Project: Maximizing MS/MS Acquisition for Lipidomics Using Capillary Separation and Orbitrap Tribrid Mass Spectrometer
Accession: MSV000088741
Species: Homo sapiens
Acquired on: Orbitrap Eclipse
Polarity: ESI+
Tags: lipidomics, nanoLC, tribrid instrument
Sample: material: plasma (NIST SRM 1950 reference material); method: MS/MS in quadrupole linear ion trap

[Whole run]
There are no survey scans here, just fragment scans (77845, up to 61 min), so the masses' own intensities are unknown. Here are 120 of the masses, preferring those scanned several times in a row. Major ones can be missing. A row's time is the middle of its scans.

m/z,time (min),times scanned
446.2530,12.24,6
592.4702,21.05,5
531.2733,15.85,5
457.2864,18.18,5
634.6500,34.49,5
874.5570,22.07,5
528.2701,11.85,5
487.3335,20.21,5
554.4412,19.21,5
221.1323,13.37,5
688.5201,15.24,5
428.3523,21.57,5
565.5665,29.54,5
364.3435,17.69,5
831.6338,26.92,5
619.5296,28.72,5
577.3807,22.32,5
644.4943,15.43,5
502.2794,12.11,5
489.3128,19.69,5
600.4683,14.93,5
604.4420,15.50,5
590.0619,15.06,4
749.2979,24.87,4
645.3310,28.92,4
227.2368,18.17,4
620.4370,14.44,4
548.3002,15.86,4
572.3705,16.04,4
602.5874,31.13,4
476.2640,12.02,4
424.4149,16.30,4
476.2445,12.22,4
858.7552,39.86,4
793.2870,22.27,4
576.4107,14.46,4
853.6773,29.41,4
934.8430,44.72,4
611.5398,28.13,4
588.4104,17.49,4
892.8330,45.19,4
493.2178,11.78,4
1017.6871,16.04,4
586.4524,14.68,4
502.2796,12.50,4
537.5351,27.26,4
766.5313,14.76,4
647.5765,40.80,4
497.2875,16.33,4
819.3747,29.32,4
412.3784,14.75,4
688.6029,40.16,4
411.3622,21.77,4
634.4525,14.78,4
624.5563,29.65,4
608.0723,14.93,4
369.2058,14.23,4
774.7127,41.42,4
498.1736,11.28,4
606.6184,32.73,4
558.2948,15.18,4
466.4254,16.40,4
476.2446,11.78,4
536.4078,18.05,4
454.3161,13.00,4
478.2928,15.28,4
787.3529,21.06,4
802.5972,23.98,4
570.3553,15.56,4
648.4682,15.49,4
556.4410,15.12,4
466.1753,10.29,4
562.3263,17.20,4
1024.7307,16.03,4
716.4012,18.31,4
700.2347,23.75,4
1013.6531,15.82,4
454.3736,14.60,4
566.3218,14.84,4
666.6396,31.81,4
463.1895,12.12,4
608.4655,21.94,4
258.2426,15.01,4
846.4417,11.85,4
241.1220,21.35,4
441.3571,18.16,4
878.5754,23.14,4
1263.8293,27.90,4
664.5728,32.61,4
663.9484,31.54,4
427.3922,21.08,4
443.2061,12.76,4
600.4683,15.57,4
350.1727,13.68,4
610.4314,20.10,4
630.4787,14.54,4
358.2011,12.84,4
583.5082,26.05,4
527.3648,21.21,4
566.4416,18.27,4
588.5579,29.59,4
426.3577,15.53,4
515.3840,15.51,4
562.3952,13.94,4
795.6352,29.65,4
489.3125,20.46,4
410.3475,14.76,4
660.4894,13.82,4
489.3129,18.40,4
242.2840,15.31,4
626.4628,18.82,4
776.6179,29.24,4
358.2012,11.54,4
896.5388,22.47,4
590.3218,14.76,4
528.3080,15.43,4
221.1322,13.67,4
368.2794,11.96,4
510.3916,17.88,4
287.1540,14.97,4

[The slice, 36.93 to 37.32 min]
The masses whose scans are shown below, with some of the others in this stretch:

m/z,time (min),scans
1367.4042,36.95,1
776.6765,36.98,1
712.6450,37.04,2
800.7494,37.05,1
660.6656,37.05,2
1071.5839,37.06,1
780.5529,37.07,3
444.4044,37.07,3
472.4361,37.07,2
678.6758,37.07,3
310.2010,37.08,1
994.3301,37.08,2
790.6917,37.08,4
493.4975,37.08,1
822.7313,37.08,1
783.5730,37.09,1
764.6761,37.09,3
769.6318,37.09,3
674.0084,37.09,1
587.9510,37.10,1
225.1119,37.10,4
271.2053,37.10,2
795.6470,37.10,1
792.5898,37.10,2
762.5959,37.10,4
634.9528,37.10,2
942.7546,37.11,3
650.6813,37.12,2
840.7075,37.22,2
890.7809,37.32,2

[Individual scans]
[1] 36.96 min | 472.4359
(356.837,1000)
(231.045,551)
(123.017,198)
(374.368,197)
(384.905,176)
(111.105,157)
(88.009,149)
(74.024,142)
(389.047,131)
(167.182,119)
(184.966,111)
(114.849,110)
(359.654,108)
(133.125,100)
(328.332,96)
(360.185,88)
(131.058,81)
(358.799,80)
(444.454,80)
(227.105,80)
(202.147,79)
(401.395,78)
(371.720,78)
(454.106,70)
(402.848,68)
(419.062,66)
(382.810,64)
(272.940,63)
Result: Ion formula probably C28H58NO4+. Some main peaks are unassigned, so the spectrum may be mixed.

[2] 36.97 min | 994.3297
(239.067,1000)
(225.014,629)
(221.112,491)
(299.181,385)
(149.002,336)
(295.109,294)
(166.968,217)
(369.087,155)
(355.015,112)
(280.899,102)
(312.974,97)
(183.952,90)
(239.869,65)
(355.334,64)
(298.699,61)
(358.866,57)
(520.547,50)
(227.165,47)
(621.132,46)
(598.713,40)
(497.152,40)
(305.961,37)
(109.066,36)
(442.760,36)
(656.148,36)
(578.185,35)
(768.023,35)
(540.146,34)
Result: Reads as siloxane background ion. A better scan would help confirm this.

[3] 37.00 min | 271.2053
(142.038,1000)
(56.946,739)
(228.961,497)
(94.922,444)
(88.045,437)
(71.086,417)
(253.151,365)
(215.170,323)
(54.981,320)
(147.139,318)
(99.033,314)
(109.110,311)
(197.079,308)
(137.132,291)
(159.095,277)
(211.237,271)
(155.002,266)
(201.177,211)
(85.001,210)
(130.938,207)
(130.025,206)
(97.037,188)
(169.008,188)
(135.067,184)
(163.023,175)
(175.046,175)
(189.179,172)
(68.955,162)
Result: No annotation.

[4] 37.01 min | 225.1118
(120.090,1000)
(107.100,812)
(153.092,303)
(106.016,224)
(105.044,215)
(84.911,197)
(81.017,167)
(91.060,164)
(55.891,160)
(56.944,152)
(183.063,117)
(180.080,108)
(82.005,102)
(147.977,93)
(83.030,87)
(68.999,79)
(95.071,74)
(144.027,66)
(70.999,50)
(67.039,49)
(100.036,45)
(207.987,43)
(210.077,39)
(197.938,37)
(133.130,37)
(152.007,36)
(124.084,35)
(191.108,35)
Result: The ion is C12H17O4+. A better scan would help confirm this. Some main peaks are unassigned, so the spectrum may be mixed.

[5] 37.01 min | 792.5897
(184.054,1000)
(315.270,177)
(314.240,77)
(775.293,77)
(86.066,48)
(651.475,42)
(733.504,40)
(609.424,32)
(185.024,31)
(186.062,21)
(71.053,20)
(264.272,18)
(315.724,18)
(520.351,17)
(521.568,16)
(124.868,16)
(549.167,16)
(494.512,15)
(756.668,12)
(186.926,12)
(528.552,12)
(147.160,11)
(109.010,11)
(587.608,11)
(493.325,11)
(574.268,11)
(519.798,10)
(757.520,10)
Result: Ion formula probably C46H83NO7P+. A better scan would help confirm this. Some main peaks are unassigned, so the spectrum may be mixed.

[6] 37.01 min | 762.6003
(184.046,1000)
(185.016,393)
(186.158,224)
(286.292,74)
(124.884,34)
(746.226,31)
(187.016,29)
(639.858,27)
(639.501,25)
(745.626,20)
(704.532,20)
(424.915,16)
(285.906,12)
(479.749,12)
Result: Ion formula probably C42H85NO8P+.

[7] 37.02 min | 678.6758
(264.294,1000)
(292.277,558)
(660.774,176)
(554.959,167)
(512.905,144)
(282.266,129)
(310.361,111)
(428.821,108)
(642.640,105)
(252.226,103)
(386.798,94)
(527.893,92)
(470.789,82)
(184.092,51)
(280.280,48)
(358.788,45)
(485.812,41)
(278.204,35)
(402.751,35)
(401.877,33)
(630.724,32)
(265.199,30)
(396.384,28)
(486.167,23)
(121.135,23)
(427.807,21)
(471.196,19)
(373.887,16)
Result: Ion formula probably C44H88NO3+. A better scan would help confirm this. Some main peaks are unassigned, so the spectrum may be mixed.

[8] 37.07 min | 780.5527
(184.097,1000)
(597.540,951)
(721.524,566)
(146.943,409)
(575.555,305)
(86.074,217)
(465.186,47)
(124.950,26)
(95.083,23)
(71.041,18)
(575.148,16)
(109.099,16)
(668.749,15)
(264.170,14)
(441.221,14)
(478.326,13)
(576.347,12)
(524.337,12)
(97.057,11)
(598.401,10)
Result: A weak lead: PC 36:5, C44H78NO8P, [M+H]+.
Assigned peaks: m/z 575.555 C42H71+ | m/z 184.097 C9H14NO3+

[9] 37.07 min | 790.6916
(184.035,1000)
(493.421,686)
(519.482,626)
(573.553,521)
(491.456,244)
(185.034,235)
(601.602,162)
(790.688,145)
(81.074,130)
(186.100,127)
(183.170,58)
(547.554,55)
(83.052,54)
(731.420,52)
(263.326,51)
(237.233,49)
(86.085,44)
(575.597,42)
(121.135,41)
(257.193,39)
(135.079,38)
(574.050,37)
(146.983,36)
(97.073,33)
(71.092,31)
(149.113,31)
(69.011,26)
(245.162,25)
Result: Ion formula probably C49H92NO6+.

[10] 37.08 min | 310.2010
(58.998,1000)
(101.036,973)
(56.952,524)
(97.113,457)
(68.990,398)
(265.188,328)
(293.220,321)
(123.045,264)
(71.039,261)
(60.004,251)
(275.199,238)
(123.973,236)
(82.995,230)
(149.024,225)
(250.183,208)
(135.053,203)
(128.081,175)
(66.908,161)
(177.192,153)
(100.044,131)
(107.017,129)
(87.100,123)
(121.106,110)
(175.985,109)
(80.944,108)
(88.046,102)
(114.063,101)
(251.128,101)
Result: Ion formula probably C17H28NO4+. A better scan would help confirm this. Some main peaks are unassigned, so the spectrum may be mixed.

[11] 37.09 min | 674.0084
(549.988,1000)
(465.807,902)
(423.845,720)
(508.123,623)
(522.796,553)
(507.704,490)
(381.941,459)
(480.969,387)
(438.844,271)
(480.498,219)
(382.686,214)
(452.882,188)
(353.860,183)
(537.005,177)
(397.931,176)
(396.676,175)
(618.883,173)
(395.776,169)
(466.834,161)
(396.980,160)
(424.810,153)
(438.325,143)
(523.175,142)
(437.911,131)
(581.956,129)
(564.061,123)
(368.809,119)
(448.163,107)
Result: Reads as inorganic or metal-containing ion.

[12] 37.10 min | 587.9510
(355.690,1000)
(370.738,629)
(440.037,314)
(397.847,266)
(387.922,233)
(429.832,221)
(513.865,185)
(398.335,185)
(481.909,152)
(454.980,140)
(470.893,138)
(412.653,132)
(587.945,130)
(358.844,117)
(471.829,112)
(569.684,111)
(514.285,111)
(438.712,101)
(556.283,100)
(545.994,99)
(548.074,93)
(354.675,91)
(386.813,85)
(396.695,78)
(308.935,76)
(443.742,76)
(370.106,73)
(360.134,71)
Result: Reads as inorganic or metal-containing ion.

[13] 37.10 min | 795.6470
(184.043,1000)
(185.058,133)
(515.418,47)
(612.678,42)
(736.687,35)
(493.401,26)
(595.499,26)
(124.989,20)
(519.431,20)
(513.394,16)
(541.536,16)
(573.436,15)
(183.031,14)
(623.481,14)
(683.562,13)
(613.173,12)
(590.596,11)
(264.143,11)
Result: Ion formula probably C49H88NaO6+. Another ion of the same compound would help confirm this. Some main peaks are unassigned, so the spectrum may be mixed.

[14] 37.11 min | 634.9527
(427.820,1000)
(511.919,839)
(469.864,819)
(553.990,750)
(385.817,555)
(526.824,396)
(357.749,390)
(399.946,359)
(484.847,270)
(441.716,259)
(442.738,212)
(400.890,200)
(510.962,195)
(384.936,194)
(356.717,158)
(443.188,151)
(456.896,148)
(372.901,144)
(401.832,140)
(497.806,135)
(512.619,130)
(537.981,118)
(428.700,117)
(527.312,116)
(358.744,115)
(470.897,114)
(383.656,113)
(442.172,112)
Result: Reads as inorganic or metal-containing ion.

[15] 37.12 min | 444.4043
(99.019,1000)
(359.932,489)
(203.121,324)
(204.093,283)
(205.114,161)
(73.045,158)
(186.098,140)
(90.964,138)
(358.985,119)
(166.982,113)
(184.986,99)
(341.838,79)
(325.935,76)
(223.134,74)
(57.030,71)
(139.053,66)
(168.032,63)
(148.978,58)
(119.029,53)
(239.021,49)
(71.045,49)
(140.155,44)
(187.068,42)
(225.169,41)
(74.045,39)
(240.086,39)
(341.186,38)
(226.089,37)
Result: Ion formula probably C26H54NO4+. Some main peaks are unassigned, so the spectrum may be mixed.

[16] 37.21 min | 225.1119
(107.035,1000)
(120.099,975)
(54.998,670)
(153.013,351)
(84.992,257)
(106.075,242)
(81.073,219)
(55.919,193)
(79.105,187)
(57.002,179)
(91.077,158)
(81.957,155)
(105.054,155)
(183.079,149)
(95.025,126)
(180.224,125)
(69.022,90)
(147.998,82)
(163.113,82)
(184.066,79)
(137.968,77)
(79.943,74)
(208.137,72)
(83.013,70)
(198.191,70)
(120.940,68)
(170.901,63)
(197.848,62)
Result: The ion is C12H17O4+. A better scan would help confirm this. Some main peaks are unassigned, so the spectrum may be mixed.

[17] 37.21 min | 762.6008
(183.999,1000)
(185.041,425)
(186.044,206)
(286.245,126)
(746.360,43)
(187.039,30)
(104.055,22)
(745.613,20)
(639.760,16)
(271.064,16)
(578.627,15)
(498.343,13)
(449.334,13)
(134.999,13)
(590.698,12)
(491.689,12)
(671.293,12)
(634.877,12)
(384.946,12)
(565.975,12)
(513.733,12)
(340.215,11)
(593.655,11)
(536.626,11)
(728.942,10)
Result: Probably PC 34:0, C42H84NO8P, as [M+H]+.
Assigned peaks: m/z 183.999 C3H7NO6P+

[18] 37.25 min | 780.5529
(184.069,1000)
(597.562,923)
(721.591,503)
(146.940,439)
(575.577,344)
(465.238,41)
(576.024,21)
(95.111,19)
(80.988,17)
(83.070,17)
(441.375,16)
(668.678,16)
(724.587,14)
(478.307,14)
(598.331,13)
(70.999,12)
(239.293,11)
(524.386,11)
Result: Ion formula probably C42H80NNaO8P+. Another ion of the same compound would help confirm this.

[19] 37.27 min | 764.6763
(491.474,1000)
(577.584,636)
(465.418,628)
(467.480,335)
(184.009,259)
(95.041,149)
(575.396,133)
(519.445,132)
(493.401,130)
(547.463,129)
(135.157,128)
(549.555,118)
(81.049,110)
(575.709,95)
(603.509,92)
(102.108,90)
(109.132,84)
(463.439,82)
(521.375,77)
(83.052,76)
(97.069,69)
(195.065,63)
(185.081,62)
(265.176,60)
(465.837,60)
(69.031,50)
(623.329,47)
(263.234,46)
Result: Ion formula probably C47H90NO6+.

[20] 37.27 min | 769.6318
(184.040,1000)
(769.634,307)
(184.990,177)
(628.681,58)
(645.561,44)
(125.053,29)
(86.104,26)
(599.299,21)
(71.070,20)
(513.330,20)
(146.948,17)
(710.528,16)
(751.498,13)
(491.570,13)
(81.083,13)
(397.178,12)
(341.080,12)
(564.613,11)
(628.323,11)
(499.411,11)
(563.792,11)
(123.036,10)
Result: Ion formula probably C47H86NaO6+. Another ion of the same compound would help confirm this. Some main peaks are unassigned, so the spectrum may be mixed.

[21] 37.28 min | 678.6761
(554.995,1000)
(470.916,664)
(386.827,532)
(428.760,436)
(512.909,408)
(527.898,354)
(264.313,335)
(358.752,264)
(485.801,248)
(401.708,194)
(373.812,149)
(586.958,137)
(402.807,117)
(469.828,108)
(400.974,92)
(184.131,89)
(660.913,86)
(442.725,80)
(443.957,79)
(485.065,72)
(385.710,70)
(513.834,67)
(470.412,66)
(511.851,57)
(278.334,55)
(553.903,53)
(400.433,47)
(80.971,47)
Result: The ion is C44H88NO3+. A better scan would help confirm this. Some main peaks are unassigned, so the spectrum may be mixed.

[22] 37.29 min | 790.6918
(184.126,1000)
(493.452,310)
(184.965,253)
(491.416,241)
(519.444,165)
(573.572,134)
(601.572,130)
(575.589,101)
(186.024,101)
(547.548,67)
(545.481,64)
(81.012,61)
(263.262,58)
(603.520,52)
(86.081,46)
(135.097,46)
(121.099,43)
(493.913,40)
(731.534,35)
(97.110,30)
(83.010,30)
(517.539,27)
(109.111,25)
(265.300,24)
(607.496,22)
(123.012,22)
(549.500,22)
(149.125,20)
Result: Ion formula probably C49H92NO6+.

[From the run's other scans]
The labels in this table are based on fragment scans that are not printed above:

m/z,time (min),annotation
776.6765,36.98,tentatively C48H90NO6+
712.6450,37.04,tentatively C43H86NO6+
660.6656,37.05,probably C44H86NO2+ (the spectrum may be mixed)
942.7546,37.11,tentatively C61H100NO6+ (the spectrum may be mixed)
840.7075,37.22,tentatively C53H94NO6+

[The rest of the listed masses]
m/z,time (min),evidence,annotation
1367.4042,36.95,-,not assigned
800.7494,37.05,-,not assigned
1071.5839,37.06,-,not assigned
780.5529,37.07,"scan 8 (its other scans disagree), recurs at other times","tentatively PC 36:5, C44H78NO8P [M+H]+ (perhaps background, or a peak's tail)"
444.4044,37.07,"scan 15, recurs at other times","tentatively C26H54NO4+ (the spectrum may be mixed) (perhaps background, or a peak's tail)"
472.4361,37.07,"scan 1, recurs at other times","tentatively C28H58NO4+ (the spectrum may be mixed) (perhaps background, or a peak's tail)"
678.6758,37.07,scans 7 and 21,tentatively C44H88NO3+ (the spectrum may be mixed)
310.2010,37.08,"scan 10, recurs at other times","tentatively C17H28NO4+ (the spectrum may be mixed) (perhaps background, or a peak's tail)"
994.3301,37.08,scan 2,probably a siloxane background ion
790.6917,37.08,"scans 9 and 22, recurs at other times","tentatively C49H92NO6+ (perhaps background, or a peak's tail)"
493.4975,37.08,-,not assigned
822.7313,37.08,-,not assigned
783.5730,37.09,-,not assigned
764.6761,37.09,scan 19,tentatively C47H90NO6+
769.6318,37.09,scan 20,tentatively C47H86NaO6+ (the spectrum may be mixed)
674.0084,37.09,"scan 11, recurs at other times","probably an inorganic or metal-containing ion (perhaps background, or a peak's tail)"
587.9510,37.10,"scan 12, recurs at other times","probably an inorganic or metal-containing ion (perhaps background, or a peak's tail)"
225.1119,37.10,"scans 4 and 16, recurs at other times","probably C12H17O4+ (the spectrum may be mixed) (perhaps background, or a peak's tail)"
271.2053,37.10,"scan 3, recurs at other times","not assigned (perhaps background, or a peak's tail)"
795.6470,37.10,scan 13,tentatively C49H88NaO6+ (the spectrum may be mixed)
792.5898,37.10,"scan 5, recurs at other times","tentatively C46H83NO7P+ (the spectrum may be mixed) (perhaps background, or a peak's tail)"
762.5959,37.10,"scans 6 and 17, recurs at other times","likely PC 34:0, C42H84NO8P [M+H]+ (perhaps background, or a peak's tail)"
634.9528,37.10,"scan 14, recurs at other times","probably an inorganic or metal-containing ion (perhaps background, or a peak's tail)"
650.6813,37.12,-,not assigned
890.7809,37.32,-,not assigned